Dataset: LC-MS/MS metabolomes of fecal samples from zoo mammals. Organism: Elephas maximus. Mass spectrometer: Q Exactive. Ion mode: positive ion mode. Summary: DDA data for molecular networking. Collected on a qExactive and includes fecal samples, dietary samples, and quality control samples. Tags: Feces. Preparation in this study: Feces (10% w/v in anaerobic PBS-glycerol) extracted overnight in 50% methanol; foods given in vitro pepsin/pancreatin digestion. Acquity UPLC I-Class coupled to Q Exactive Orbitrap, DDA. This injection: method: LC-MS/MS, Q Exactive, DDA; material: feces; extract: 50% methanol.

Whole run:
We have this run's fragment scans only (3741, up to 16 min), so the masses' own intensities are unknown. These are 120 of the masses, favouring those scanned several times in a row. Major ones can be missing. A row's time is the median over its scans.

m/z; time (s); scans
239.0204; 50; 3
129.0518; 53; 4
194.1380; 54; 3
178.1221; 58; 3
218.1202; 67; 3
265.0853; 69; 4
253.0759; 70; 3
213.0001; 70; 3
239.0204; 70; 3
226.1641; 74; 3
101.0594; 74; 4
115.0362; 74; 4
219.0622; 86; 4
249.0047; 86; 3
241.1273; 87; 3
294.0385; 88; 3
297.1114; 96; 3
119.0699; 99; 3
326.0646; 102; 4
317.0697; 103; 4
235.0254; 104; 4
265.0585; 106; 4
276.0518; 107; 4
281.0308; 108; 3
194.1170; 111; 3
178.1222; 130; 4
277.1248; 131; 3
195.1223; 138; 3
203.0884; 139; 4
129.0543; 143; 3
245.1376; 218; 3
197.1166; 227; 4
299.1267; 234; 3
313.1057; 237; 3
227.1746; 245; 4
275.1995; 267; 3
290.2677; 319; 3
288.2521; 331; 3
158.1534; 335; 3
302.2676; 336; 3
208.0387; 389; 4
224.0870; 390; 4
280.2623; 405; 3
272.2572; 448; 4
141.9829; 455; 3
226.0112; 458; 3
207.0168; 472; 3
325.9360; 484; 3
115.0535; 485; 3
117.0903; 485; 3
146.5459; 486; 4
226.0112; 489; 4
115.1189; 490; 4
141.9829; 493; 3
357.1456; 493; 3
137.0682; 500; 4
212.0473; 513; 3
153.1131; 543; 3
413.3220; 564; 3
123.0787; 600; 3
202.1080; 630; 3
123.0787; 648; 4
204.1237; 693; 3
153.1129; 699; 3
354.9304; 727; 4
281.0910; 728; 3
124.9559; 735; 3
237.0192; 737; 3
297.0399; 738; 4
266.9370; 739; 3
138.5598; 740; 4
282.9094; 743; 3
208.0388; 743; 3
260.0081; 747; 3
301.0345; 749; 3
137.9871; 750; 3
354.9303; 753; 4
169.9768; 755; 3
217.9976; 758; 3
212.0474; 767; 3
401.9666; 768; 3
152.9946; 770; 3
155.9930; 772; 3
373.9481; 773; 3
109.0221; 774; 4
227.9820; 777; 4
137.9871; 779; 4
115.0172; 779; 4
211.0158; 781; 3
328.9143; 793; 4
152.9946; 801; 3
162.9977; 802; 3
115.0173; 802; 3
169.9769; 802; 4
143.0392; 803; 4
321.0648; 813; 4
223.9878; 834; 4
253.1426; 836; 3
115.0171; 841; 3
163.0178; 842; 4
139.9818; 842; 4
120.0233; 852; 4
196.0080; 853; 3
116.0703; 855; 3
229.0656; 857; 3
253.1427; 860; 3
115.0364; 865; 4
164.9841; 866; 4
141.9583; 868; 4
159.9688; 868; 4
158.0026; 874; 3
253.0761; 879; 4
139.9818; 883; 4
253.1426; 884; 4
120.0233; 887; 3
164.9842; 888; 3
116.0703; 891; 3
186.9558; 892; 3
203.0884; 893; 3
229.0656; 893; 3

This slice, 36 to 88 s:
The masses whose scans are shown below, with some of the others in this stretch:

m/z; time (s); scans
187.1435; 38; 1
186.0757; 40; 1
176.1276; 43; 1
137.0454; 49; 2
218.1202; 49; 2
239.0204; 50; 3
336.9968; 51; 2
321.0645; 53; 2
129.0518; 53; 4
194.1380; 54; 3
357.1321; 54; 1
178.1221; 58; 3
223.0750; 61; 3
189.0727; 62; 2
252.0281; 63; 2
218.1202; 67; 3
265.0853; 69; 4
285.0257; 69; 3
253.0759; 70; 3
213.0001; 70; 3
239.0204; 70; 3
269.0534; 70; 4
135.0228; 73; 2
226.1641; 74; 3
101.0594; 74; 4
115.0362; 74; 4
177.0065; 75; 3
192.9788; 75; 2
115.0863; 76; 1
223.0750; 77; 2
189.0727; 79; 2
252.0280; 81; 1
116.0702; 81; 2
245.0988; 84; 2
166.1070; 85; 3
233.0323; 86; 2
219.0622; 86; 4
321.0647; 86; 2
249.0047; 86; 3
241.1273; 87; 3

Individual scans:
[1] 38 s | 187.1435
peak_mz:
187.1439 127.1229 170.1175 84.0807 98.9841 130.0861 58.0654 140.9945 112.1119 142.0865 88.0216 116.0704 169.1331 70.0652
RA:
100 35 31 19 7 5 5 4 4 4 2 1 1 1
Likely formula C9H18N2O2 ([M+H]+, ion C9H19N2O2+).
Possible structures for C9H18N2O2 [M+H]+ (probability): 2-[1-(3-aminopropyl)pyrrolidin-2-yl]acetic acid, NCCCN1CCCC1CC(=O)O, p=44%; other, p=56%

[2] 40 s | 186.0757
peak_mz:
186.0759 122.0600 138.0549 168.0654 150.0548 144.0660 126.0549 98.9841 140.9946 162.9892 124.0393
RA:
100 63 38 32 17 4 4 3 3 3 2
Likely formula C8H11NO4 ([M+H]+, ion C8H12NO4+).

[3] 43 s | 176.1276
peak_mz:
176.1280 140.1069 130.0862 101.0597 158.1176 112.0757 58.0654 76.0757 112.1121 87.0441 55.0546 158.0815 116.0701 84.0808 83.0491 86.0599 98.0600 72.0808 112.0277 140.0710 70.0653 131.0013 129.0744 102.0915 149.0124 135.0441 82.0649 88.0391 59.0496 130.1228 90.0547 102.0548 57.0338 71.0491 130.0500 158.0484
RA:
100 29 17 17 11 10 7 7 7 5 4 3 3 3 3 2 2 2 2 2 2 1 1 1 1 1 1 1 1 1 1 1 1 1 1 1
Fragments: 158.1176 C8H16NO2+, 140.1069 C8H14NO+, 130.0862 C6H12NO2+, 101.0597 C5H9O2+. Likely formula C8H17NO3 ([M+H]+, ion C8H18NO3+).
Possible structures for C8H17NO3 [M+H]+ (probability): 5-(2-hydroxypropylamino)pentanoic acid, CC(O)CNCCCCC(=O)O, p=62%; other, p=38%

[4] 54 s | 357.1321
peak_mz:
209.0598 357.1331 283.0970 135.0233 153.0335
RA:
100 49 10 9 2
Best ion formula, uncertain: C20H21O6+.
Possible structures for C20H20O6 [M+H]+ (probability): tert-butyl 2-(9-hydroperoxy-10-oxoanthracen-9-yl)oxyacetate, CC(C)(C)OC(=O)COC1(OO)c2ccccc2C(=O)c2ccccc21, p=13%; butyl 2-(9-hydroperoxy-10-oxoanthracen-9-yl)oxyacetate, CCCCOC(=O)COC1(OO)c2ccccc2C(=O)c2ccccc21, p=6%; COc1ccc(-c2ccc3c(c2)COC3=O)c(CC(C)C(=O)O)c1OC, p=4%; other, p=77%

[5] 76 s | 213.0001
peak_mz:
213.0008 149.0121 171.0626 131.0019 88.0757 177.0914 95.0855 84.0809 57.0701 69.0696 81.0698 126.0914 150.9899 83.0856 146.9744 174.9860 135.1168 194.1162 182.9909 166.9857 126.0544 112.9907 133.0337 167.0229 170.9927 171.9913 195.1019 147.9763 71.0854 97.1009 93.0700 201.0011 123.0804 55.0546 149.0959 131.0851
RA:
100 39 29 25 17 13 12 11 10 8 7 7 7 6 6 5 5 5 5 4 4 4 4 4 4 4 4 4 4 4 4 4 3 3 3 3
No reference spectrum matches. No formula scored well. Neutral losses: CH2O to 182.9909, HPO3 to 133.0337.

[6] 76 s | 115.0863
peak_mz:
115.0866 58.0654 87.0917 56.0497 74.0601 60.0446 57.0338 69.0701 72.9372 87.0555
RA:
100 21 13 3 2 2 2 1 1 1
[M+H]+ of C5H10N2O; best candidate, uncertain: 1,3-Dimethyl-2-imidazolidinone, CN1CCN(C)C1=O.
Possible structures for C5H10N2O [M+H]+ (probability): 1,3-Dimethyl-2-imidazolidinone, CN1CCN(C)C1=O, p=67%; 1-methylpiperazin-2-one, CN1CCNCC1=O, p=7%; other, p=26%

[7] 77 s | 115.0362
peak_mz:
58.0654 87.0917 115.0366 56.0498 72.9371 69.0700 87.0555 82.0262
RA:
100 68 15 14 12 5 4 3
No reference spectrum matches. No formula scored well.

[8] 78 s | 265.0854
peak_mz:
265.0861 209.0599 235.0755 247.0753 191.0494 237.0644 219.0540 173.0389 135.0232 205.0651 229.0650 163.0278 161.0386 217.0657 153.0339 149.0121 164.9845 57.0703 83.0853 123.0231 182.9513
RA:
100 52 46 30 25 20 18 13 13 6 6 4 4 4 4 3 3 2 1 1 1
Likely calcium adduct ion: CaC12H16N3Na+. A better scan would help confirm this.

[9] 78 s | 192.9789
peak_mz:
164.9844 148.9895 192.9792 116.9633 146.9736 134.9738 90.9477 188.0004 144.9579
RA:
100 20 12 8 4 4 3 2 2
Reads as inorganic or metal-containing ion.

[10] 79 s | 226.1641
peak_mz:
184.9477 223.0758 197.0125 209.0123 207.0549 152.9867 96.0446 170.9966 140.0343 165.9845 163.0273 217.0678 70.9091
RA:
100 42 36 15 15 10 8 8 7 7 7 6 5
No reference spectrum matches. No formula scored well.

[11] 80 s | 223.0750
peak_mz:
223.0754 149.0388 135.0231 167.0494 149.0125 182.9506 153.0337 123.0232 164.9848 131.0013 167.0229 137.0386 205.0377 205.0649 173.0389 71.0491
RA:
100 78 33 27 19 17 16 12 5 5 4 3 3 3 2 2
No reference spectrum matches. Ranked ion formulas (unconfirmed): C15H11O2+ 0.87.

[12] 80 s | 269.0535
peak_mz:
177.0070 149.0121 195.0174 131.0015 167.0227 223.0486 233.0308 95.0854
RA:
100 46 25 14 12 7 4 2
Reads as metal adduct ion.

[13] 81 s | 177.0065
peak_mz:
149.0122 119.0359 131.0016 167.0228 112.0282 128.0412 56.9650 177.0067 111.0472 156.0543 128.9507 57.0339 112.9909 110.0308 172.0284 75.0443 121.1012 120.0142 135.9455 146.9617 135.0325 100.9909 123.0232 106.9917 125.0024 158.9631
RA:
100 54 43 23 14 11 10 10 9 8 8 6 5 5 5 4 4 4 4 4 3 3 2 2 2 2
Reads as metal adduct ion. A better scan would help confirm this.

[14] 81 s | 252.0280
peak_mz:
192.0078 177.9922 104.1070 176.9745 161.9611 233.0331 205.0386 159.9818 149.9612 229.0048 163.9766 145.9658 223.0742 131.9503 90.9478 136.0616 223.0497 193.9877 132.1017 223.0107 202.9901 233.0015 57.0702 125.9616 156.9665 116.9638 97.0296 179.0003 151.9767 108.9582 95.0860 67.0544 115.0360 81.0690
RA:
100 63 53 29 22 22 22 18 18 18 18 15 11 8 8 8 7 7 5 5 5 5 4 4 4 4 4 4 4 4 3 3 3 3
Likely iron adduct ion: FeC7H16O6+.

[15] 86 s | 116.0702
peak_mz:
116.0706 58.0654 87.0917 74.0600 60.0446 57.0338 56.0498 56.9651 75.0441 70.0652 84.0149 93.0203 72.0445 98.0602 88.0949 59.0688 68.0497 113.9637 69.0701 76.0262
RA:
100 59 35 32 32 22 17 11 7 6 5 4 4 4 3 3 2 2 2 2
Likely formula C5H9NO2 ([M+H]+, ion C5H10NO2+).

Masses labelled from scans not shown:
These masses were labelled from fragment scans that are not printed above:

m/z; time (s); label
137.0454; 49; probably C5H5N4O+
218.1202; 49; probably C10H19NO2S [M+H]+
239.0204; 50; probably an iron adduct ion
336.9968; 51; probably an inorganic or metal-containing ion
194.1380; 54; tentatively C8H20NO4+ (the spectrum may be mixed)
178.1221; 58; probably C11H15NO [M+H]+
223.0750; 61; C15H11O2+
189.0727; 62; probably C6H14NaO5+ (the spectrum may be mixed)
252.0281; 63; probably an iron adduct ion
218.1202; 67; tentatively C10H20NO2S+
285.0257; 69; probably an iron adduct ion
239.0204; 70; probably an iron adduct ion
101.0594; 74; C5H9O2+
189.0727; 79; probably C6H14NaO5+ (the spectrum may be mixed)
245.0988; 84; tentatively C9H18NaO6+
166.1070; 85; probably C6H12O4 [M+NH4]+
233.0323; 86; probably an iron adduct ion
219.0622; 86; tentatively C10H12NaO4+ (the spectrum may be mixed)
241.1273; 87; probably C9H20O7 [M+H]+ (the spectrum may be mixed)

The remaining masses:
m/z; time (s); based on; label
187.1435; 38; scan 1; probably C9H18N2O2 [M+H]+
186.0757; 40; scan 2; probably C8H11NO4 [M+H]+
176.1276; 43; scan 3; probably C8H17NO3 [M+H]+
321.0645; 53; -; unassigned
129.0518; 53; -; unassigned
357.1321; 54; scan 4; tentatively C20H21O6+
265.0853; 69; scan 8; probably a calcium adduct ion
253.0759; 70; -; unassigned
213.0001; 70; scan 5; unassigned
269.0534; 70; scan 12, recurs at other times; probably a metal adduct ion (perhaps background, or a peak's tail)
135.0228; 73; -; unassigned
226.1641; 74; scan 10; unassigned
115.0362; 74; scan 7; unassigned
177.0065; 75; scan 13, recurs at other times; probably a metal adduct ion (perhaps background, or a peak's tail)
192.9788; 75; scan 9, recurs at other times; probably an inorganic or metal-containing ion (perhaps background, or a peak's tail)
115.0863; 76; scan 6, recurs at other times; tentatively 1,3-Dimethyl-2-imidazolidinone, C5H10N2O [M+H]+ (perhaps background, or a peak's tail)
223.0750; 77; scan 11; unassigned
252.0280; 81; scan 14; probably an iron adduct ion
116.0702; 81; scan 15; probably C5H9NO2 [M+H]+
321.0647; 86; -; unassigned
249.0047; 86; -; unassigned